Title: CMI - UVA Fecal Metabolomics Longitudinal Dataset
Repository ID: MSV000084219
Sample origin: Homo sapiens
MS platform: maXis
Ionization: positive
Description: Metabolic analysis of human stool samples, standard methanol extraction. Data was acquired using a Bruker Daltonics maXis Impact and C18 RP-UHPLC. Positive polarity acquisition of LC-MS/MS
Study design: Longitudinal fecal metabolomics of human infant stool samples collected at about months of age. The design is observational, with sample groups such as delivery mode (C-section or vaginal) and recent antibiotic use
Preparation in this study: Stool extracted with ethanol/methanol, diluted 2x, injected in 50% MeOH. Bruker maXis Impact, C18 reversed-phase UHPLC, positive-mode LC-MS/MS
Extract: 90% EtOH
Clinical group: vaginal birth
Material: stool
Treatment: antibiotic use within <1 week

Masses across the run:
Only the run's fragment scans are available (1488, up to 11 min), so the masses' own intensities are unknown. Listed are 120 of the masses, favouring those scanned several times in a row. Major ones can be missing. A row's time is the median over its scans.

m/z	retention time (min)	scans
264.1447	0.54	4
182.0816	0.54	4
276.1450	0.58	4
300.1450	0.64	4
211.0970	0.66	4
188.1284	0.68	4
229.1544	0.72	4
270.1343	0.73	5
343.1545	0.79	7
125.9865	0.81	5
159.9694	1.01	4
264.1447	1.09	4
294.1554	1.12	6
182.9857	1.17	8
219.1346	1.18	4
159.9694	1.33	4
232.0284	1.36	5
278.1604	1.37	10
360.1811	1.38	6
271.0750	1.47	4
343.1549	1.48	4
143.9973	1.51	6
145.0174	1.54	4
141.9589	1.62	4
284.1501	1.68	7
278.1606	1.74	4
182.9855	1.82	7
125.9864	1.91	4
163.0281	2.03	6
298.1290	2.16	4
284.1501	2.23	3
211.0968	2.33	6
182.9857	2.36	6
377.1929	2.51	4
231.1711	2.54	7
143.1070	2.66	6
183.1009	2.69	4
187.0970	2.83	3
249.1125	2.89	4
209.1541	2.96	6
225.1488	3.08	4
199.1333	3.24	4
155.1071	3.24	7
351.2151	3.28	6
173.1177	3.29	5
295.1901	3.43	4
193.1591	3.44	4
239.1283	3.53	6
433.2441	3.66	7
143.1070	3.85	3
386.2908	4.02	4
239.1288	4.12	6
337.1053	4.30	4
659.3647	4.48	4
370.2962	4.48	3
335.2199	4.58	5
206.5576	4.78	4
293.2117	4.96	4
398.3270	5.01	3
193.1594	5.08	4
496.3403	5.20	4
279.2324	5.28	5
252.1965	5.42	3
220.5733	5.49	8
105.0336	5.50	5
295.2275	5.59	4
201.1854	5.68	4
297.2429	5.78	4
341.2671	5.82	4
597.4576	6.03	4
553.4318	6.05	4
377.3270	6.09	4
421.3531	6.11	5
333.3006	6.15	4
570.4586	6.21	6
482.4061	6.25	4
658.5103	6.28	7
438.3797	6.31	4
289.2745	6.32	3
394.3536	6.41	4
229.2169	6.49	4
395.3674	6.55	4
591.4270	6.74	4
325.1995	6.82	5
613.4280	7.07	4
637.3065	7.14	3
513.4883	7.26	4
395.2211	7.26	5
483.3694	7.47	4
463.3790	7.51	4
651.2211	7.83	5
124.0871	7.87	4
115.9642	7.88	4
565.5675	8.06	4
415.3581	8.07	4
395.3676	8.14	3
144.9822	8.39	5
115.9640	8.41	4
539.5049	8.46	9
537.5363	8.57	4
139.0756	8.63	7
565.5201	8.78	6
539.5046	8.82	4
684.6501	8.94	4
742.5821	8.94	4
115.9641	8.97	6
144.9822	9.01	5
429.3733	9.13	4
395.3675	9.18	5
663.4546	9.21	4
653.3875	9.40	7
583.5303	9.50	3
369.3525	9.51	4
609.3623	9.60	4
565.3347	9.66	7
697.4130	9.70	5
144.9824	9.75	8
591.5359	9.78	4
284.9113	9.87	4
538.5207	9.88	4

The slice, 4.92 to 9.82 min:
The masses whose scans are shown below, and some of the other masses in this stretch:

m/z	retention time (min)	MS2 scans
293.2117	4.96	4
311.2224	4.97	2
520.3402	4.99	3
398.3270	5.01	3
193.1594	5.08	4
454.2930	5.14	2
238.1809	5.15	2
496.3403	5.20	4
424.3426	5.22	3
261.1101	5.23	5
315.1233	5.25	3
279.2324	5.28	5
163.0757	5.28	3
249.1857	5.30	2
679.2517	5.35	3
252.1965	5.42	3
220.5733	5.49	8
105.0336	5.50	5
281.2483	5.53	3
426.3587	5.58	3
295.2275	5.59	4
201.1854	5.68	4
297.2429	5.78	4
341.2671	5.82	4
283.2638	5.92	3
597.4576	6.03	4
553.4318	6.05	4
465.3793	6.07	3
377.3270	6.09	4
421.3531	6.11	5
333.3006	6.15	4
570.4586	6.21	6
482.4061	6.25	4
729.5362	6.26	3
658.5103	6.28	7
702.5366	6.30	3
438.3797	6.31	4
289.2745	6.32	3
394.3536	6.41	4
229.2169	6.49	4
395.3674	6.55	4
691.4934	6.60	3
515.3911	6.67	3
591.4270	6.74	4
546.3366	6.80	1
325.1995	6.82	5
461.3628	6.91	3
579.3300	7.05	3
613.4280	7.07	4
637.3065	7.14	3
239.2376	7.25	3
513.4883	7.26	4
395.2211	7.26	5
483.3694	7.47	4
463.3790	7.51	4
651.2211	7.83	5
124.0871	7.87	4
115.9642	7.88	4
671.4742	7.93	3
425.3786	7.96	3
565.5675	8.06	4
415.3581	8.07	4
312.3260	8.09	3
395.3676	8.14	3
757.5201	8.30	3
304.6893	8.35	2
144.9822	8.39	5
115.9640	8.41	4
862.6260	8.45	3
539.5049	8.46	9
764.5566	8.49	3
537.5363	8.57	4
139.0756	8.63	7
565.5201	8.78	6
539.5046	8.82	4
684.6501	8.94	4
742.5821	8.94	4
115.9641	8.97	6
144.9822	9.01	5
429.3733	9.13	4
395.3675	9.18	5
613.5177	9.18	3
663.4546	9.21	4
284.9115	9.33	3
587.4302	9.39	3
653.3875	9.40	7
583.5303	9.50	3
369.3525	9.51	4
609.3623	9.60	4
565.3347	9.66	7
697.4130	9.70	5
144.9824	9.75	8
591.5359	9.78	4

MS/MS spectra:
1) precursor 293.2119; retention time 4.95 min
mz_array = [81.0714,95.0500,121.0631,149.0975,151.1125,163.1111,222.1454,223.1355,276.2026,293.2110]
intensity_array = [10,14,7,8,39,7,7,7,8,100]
Composition C18H29O3+; not identified further. Estimated probability 0.96.
Peaks: m/z 293.2110 precursor | m/z 163.1111 C11H15O+ | m/z 151.1125 C10H15O+ | m/z 95.0500 C6H7O+

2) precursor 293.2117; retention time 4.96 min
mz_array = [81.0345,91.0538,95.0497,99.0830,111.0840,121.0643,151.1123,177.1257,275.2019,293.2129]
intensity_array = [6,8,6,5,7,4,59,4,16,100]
Composition C18H29O3+; not identified further. Estimated probability 0.98.
Candidates for C18H28O3 [M+H]+, with the chance of each: Mueggelone, CCC=CCC1OC1C=CC1CCCCCCCC(=O)O1: 0.31 | 12,13(S)-EOTrE, CCC=CCC1OC1=CC=CCCCCCCCC(=O)O: 0.11 | not listed: 0.58
Peaks: m/z 293.2129 precursor | m/z 275.2019 C18H27O2+ (loss of H2O) | m/z 151.1123 C10H15O+ | m/z 121.0643 C8H9O+ | m/z 95.0497 C6H7O+ | m/z 91.0538 C7H7+ | m/z 81.0345 C5H5O+

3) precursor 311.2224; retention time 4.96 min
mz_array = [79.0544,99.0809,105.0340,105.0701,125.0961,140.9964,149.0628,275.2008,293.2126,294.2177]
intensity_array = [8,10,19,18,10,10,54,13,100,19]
Likely formula C18H30O4 ([M+H]+, ion C18H31O4+). Estimated probability 0.93.
Peaks: m/z 293.2126 C18H29O3+ (loss of H2O) | m/z 275.2008 C18H27O2+ (loss of 2 H2O) | m/z 125.0961 C8H13O+ | m/z 105.0701 C8H9+ | m/z 105.0340 C7H5O+ | m/z 99.0809 C6H11O+ | m/z 79.0544 C6H7+

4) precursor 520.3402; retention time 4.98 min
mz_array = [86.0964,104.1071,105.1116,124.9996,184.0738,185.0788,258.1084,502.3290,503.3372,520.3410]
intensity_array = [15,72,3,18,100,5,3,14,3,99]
Level 3: LPC 18:2 | C26H50NO7P | [M+H]+. The chain is known only by its carbons and double bonds.
Peaks: m/z 520.3410 precursor | m/z 502.3290 C26H49NO6P+ (loss of H2O) | m/z 184.0738 C5H15NO4P+ | m/z 124.9996 C2H6O4P+ | m/z 104.1071 C5H14NO+ | m/z 86.0964 C5H12N+

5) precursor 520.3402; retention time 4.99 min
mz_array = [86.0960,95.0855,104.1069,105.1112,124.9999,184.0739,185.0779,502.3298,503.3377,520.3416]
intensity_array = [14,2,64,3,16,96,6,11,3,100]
Lipid: LPC 18:2 (C26H50NO7P, [M+H]+).
Peaks: m/z 520.3416 precursor | m/z 502.3298 C26H49NO6P+ (loss of H2O) | m/z 184.0739 C5H15NO4P+ | m/z 124.9999 C2H6O4P+ | m/z 104.1069 C5H14NO+ | m/z 86.0960 C5H12N+

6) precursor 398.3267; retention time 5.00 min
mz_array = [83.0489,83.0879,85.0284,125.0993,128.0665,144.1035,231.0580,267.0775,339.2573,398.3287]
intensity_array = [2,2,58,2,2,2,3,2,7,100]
Composition C23H44NO4+; not identified further. Estimated probability 0.99. Class: Fatty Acyls.
Peaks: m/z 398.3287 precursor | m/z 85.0284 C4H5O2+

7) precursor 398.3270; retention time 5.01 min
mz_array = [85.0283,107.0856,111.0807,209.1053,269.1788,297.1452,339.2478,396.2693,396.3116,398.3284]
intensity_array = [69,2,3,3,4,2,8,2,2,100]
Composition C23H44NO4+; not identified further. Estimated probability 0.98. Class: Fatty Acyls.
Peaks: m/z 398.3284 precursor | m/z 111.0807 C7H11O+ | m/z 85.0283 C4H5O2+

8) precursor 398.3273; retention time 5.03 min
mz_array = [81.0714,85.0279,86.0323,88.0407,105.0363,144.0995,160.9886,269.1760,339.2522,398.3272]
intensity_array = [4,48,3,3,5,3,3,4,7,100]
Composition C23H44NO4+; not identified further. Estimated probability 0.98. Class: Fatty Acyls.
Peaks: m/z 398.3272 precursor | m/z 269.1760 C15H25O4+ | m/z 85.0279 C4H5O2+

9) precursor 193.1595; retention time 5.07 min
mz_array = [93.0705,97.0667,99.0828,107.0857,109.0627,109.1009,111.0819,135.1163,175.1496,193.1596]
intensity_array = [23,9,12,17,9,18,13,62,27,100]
Composition C13H21O+; not identified further. Estimated probability 0.98.
Candidates for C13H20O [M+H]+, with the chance of each: beta-ionone, CC(=O)C=CC1=C(C)CCCC1(C)C: 0.25 | Ionone, CC(=O)C=CC1C(C)=CCCC1(C)C: 0.13 | 1-(2,6,6-trimethylcyclohex-3-en-1-yl)but-2-en-1-one, CC=CC(=O)C1C(C)C=CCC1(C)C: 0.12 | CC(=O)CCC1=C(C)C=CCC1(C)C: 0.04 | 3-Carene, 10-(acetylmethyl)-, CC(=O)CCC1=CCC2C(C1)C2(C)C: 0.04 | not listed: 0.42
Peaks: m/z 193.1596 precursor | m/z 135.1163 C10H15+ (loss of C3H6O) | m/z 109.1009 C8H13+ (loss of C5H8O) | m/z 107.0857 C8H11+ (loss of C5H10O) | m/z 93.0705 C7H9+

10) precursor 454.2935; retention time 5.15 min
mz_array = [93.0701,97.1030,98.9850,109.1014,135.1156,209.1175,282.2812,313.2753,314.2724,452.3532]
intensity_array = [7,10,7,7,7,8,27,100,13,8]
Fragments are those of a lysophosphatidylethanolamine. Mass fits LPE 16:0, C21H44NO7P, as [M+H]+.
Peaks: m/z 313.2753 C19H37O3+ | m/z 209.1175 C12H17O3+ | m/z 109.1014 C8H13+ | m/z 98.9850 H4O4P+ | m/z 93.0701 C7H9+

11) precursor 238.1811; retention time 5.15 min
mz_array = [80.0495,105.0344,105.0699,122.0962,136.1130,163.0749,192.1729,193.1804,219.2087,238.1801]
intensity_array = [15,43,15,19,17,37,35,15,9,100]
Best ion formula, uncertain: C14H24NO2+. A better scan would help confirm this.

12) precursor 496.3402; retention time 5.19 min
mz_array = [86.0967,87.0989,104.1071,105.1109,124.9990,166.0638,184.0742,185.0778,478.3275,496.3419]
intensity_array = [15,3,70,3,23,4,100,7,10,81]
lysophosphatidylcholine; LPC 16:0; C24H50NO7P; [M+H]+.
Peaks: m/z 496.3419 precursor | m/z 184.0742 C5H15NO4P+ | m/z 124.9990 C2H6O4P+ | m/z 104.1071 C5H14NO+ | m/z 86.0967 C5H12N+

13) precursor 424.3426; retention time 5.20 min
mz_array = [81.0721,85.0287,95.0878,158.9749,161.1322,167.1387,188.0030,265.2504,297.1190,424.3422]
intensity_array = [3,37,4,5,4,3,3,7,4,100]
Composition C25H46NO4+; not identified further. Estimated probability 0.99. Class: Fatty Acyls.
Peaks: m/z 424.3422 precursor | m/z 161.1322 C12H17+ | m/z 85.0287 C4H5O2+

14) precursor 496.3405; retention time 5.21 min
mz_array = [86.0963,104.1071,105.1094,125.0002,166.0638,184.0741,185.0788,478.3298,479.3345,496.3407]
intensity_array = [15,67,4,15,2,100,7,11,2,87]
LPC 16:0, C24H50NO7P, [M+H]+; lysophosphatidylcholine by its class-specific fragments.
Peaks: m/z 496.3407 precursor | m/z 478.3298 C24H49NO6P+ (loss of H2O) | m/z 184.0741 C5H15NO4P+ | m/z 125.0002 C2H6O4P+ | m/z 104.1071 C5H14NO+ | m/z 86.0963 C5H12N+

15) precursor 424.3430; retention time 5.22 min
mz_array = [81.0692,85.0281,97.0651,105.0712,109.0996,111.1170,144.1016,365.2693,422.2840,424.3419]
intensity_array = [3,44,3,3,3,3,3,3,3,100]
CAR 18:2, C25H45NO4, [M+H]+; acylcarnitine by its class-specific fragments.
Peaks: m/z 424.3419 precursor | m/z 365.2693 C22H37O4+ (loss of C3H9N) | m/z 144.1016 C7H14NO2+ | m/z 111.1170 C8H15+ | m/z 97.0651 C6H9O+ | m/z 85.0281 C4H5O2+ | m/z 81.0692 C6H9+

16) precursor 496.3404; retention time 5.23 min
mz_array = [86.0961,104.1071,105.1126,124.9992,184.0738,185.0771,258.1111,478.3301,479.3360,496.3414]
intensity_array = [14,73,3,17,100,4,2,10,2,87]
Lipid: LPC 16:0 (C24H50NO7P, [M+H]+). Branching and the place of the chain on the backbone are not determined.
Peaks: m/z 496.3414 precursor | m/z 478.3301 C24H49NO6P+ (loss of H2O) | m/z 184.0738 C5H15NO4P+ | m/z 124.9992 C2H6O4P+ | m/z 104.1071 C5H14NO+ | m/z 86.0961 C5H12N+

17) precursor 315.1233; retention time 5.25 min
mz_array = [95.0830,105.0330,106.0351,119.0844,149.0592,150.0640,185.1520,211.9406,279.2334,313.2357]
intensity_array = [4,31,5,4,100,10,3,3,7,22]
Likely Diethylene glycol dibenzoate, O=C(OCCOCCOC(=O)c1ccccc1)c1ccccc1 (C18H18O5, [M+H]+). A better scan would help confirm this. Estimated probability 0.87.
Candidates for C18H18O5 [M+H]+, with the chance of each: Diethylene glycol dibenzoate, O=C(OCCOCCOC(=O)c1ccccc1)c1ccccc1: 0.87 | not listed: 0.13
Peaks: m/z 149.0592 C9H9O2+ (piece *CCOC(=O)c1ccccc1) | m/z 105.0330 C7H5O+ benzoyl

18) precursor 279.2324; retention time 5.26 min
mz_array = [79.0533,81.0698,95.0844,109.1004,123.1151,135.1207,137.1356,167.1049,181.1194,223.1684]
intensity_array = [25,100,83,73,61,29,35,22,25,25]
Low-mass fragments fit 81.0698 C6H9+. No confident formula. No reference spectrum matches.

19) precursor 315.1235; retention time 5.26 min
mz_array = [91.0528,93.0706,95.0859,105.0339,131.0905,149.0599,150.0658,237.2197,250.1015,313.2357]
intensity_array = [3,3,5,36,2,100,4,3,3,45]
Likely Diethylene glycol dibenzoate, O=C(OCCOCCOC(=O)c1ccccc1)c1ccccc1 (C18H18O5, [M+H]+). Estimated probability 0.83.
Candidates for C18H18O5 [M+H]+, with the chance of each: Diethylene glycol dibenzoate, O=C(OCCOCCOC(=O)c1ccccc1)c1ccccc1: 0.83 | not listed: 0.17
Peaks: m/z 149.0599 C9H9O2+ (piece *CCOC(=O)c1ccccc1) | m/z 105.0339 C7H5O+ benzoyl | m/z 95.0859 C7H11+

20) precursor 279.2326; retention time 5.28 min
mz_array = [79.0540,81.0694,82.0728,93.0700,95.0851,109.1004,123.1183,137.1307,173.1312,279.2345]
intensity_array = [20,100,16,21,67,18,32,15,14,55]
Low-mass fragments fit 95.0851 C7H11+, 93.0700 C7H9+, 81.0694 C6H9+, 79.0540 C6H7+. No confident formula. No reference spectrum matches.

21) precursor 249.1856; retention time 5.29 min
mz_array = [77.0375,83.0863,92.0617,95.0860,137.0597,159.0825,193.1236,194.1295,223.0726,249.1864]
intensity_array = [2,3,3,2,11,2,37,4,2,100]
Best ion formula, uncertain: C16H25O2+. A better scan would help confirm this.

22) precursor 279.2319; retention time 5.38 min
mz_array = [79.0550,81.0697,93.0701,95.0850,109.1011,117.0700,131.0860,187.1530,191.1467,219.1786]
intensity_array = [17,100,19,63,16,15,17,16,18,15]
Composition C18H31O2+; not identified further. Estimated probability 1.00.
Peaks: m/z 131.0860 C10H11+ | m/z 117.0700 C9H9+ | m/z 109.1011 C8H13+ | m/z 95.0850 C7H11+ | m/z 93.0701 C7H9+ | m/z 81.0697 C6H9+ | m/z 79.0550 C6H7+

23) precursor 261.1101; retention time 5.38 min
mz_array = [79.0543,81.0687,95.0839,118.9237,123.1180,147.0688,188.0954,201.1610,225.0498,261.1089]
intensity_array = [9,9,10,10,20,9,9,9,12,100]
Best ion formula, uncertain: C13H18NaO4+. This ion alone may not settle the call.

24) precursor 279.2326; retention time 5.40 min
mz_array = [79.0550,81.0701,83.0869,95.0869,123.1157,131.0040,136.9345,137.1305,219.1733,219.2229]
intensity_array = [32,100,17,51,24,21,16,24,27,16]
Composition C18H31O2+; not identified further.

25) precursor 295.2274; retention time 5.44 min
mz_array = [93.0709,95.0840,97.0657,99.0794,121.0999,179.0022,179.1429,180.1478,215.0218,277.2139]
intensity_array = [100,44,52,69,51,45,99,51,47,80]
Composition C18H31O3+; not identified further.

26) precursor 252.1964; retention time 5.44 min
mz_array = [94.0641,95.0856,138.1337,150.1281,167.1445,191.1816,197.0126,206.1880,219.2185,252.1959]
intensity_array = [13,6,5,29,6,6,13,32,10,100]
Composition C15H26NO2+; not identified further.

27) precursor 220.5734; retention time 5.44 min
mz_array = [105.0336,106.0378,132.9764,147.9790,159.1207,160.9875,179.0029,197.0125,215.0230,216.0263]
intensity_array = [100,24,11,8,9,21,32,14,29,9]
No confident formula. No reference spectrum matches.

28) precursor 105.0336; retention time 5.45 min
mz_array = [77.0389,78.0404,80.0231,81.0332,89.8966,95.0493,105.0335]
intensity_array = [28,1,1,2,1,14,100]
Composition C7H5O+; not identified further. A better scan would help confirm this. Estimated probability 0.96.
Candidates for C7H4O [M+H]+, with the chance of each: bicyclo[3.1.0]hexa-1,3,5-triene-2-carbaldehyde, O=Cc1ccc2cc1-2: 0.07 | bicyclo[2.2.1]hepta-1(6),3,5-trien-2-one, O=C1C=C2C=C=C1C2: 0.04 | hept-1-en-3,5-diyn-1-one, CC#CC#CC=C=O: 0.03 | not listed: 0.86
Peaks: m/z 105.0335 precursor | m/z 77.0389 C6H5+ (loss of CO)

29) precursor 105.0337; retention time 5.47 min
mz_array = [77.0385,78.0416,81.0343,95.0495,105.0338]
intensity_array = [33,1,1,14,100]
Composition C7H5O+; not identified further. A better scan would help confirm this. Estimated probability 0.96.
Candidates for C7H4O [M+H]+, with the chance of each: bicyclo[3.1.0]hexa-1,3,5-triene-2-carbaldehyde, O=Cc1ccc2cc1-2: 0.07 | bicyclo[2.2.1]hepta-1(6),3,5-trien-2-one, O=C1C=C2C=C=C1C2: 0.04 | hept-1-en-3,5-diyn-1-one, CC#CC#CC=C=O: 0.03 | not listed: 0.86
Peaks: m/z 105.0338 precursor | m/z 77.0385 C6H5+ (loss of CO)

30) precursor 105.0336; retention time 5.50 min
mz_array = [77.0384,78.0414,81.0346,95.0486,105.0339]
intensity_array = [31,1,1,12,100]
Composition C7H5O+; not identified further. A better scan would help confirm this. Estimated probability 0.96.
Candidates for C7H4O [M+H]+, with the chance of each: bicyclo[3.1.0]hexa-1,3,5-triene-2-carbaldehyde, O=Cc1ccc2cc1-2: 0.07 | bicyclo[2.2.1]hepta-1(6),3,5-trien-2-one, O=C1C=C2C=C=C1C2: 0.04 | hept-1-en-3,5-diyn-1-one, CC#CC#CC=C=O: 0.03 | not listed: 0.86
Peaks: m/z 105.0339 precursor | m/z 77.0384 C6H5+ (loss of CO)

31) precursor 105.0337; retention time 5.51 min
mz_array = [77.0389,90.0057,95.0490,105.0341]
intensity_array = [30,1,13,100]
Composition C7H5O+; not identified further. A better scan would help confirm this. Estimated probability 0.96.
Candidates for C7H4O [M+H]+, with the chance of each: bicyclo[3.1.0]hexa-1,3,5-triene-2-carbaldehyde, O=Cc1ccc2cc1-2: 0.07 | bicyclo[2.2.1]hepta-1(6),3,5-trien-2-one, O=C1C=C2C=C=C1C2: 0.04 | hept-1-en-3,5-diyn-1-one, CC#CC#CC=C=O: 0.03 | not listed: 0.86
Peaks: m/z 105.0341 precursor | m/z 77.0389 C6H5+ (loss of CO)

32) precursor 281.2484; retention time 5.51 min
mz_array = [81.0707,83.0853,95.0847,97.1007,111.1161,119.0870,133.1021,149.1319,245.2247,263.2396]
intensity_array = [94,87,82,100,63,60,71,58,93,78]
Composition C18H33O2+; not identified further. A better scan would help confirm this. Estimated probability 0.98.
Peaks: m/z 149.1319 C11H17+ | m/z 133.1021 C10H13+ | m/z 111.1161 C8H15+ | m/z 97.1007 C7H13+ | m/z 95.0847 C7H11+ | m/z 83.0853 C6H11+ | m/z 81.0707 C6H9+

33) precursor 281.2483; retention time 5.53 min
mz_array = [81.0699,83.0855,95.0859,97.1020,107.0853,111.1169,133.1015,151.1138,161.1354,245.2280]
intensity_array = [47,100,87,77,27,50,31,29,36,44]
Composition C18H33O2+; not identified further. Estimated probability 1.00. Class: Fatty Acyls.
Peaks: m/z 133.1015 C10H13+ | m/z 111.1169 C8H15+ | m/z 107.0853 C8H11+ | m/z 97.1020 C7H13+ | m/z 95.0859 C7H11+ | m/z 83.0855 C6H11+ | m/z 81.0699 C6H9+

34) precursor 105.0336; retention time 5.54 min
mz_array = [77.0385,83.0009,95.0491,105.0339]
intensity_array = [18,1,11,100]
Composition C7H5O+; not identified further. Estimated probability 0.98.
Candidates for C7H4O [M+H]+, with the chance of each: bicyclo[3.1.0]hexa-1,3,5-triene-2-carbaldehyde, O=Cc1ccc2cc1-2: 0.07 | bicyclo[2.2.1]hepta-1(6),3,5-trien-2-one, O=C1C=C2C=C=C1C2: 0.04 | hept-1-en-3,5-diyn-1-one, CC#CC#CC=C=O: 0.04 | not listed: 0.85
Peaks: m/z 105.0339 precursor | m/z 77.0385 C6H5+ (loss of CO)

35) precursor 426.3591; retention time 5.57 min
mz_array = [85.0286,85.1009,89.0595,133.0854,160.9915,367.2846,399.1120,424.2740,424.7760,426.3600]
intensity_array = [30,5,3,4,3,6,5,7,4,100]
Best ion formula, uncertain: C25H48NO4+. Estimated probability 0.58.
Peaks: m/z 426.3600 precursor | m/z 367.2846 C22H39O4+ (loss of C3H9N) | m/z 85.1009 C6H13+ | m/z 85.0286 C4H5O2+

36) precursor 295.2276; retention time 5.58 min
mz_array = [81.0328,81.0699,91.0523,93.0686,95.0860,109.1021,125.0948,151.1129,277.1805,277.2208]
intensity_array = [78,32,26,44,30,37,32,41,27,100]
Composition C18H31O3+; not identified further.

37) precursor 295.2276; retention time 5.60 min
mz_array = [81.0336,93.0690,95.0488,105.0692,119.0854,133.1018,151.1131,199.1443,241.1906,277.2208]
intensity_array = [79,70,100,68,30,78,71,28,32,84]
Composition C18H31O3+; not identified further.

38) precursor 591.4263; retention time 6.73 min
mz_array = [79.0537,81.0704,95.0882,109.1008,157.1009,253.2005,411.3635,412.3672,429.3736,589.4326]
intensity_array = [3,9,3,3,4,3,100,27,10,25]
Likely formula C35H58O7 ([M+H]+, ion C35H59O7+). Estimated probability 0.91.
Candidates for C35H58O7 [M+H]+, with the chance of each: CCC(CCC(C)C1CCC2C3C(=O)C=C4CC(OC5OC(CO)C(O)C(O)C5O)CCC4(C)C3CCC12C)C(C)C: 0.47 | not listed: 0.53
Peaks: m/z 429.3736 C29H49O2+ | m/z 411.3635 C29H47O+ | m/z 157.1009 C12H13+ | m/z 81.0704 C6H9+

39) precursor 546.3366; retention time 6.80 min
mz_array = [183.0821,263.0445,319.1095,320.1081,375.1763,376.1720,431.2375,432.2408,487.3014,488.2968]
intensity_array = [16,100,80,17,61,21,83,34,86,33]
No confident formula. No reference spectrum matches.

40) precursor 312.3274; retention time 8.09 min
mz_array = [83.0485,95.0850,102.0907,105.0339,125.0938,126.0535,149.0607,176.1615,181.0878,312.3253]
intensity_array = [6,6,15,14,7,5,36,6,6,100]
Best ion formula, uncertain: C20H42NO+. A better scan would help confirm this.

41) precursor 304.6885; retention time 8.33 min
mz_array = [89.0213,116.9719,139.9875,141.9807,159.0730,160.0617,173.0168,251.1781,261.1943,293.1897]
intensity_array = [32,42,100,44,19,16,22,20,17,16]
No confident formula. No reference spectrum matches.

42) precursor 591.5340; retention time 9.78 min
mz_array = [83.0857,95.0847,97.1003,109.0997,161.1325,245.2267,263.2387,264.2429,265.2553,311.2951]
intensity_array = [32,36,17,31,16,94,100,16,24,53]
Low-mass fragments fit 161.1325 C12H17+, 83.0857 C6H11+. No confident formula. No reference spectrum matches.

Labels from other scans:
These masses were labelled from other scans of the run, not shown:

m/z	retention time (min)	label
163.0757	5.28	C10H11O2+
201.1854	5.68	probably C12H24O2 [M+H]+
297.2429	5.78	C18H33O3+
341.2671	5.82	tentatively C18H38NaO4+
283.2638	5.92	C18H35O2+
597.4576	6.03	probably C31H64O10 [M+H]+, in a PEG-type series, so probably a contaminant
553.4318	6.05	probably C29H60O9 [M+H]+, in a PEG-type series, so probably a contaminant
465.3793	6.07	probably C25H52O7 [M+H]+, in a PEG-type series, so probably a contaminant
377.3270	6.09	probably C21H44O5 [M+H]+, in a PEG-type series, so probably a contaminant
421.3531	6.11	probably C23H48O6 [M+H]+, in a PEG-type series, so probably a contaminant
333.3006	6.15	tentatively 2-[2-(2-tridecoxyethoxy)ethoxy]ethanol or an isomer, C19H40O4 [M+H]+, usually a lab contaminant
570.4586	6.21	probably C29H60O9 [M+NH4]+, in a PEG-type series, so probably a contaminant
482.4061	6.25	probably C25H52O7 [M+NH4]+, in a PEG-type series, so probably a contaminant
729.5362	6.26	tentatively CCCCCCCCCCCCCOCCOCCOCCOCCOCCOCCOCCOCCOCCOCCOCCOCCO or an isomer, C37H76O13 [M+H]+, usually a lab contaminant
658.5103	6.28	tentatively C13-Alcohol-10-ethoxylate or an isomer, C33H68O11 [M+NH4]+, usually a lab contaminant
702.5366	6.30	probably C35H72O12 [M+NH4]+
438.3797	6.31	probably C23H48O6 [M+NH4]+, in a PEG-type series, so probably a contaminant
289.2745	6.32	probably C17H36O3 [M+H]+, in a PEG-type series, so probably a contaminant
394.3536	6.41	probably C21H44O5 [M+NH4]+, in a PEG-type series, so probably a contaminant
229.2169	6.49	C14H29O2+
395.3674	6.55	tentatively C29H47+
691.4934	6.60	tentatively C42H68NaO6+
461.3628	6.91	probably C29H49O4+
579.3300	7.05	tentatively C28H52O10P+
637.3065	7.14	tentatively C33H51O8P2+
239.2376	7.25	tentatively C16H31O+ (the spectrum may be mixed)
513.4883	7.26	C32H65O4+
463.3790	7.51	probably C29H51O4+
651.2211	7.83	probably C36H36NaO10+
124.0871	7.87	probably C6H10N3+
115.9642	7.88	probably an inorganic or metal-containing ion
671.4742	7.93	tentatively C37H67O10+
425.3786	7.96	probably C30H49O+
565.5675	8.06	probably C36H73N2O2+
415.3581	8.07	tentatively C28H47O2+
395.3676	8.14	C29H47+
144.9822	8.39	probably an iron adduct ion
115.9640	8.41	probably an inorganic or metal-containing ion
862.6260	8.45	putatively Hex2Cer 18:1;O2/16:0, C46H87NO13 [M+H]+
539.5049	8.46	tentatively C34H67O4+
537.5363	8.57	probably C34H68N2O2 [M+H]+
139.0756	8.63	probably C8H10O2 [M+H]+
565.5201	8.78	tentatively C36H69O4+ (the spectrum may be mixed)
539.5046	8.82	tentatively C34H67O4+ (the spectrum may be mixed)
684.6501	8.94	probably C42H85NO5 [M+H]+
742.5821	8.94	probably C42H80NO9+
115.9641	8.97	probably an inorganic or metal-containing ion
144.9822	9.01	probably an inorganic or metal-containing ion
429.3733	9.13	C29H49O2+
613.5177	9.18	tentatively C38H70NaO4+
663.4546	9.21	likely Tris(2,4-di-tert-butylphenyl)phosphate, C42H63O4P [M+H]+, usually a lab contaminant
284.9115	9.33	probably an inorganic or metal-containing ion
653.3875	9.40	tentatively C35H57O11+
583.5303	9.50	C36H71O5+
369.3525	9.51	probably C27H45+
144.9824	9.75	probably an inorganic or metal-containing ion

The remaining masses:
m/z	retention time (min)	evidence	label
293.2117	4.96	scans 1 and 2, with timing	probably [M+H-H2O]+ of the molecule that gives 311.2224 (C18H30O4)
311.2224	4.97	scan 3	probably C18H30O4 [M+H]+
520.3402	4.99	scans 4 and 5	LPC 18:2, C26H50NO7P [M+H]+
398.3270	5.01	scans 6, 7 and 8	C23H44NO4+
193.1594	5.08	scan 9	C13H21O+
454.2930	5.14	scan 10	LPE 16:0, C21H44NO7P [M+H]+
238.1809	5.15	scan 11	tentatively C14H24NO2+
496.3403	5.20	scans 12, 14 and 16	LPC 16:0, C24H50NO7P [M+H]+
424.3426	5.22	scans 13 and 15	CAR 18:2, C25H45NO4 [M+H]+
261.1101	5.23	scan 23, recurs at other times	tentatively C13H18NaO4+ (perhaps background, or a peak's tail)
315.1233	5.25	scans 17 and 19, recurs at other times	likely Diethylene glycol dibenzoate, C18H18O5 [M+H]+, usually a lab contaminant (perhaps background, or a peak's tail)
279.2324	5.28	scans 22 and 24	C18H31O2+
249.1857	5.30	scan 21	tentatively C16H25O2+
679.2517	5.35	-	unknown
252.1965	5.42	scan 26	probably C15H26NO2+
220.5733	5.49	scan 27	unknown
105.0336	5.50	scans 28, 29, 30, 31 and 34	probably C7H5O+
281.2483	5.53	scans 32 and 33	probably C18H33O2+
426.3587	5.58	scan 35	tentatively C25H48NO4+
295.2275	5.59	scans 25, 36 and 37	probably C18H31O3+
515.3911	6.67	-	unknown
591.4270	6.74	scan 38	probably C35H58O7 [M+H]+
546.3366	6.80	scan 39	unknown
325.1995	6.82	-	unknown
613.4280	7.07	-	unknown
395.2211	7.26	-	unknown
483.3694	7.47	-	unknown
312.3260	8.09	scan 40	tentatively C20H42NO+
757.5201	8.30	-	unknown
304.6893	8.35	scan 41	unknown
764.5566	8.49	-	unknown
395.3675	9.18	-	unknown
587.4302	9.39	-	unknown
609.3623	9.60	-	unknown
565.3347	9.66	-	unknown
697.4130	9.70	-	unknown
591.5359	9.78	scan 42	unknown

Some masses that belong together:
- At 4.97 min, 2 masses probably come from one molecule, C18H30O4: 311.2224 [M+H]+ and 293.2117 [M+H-H2O]+.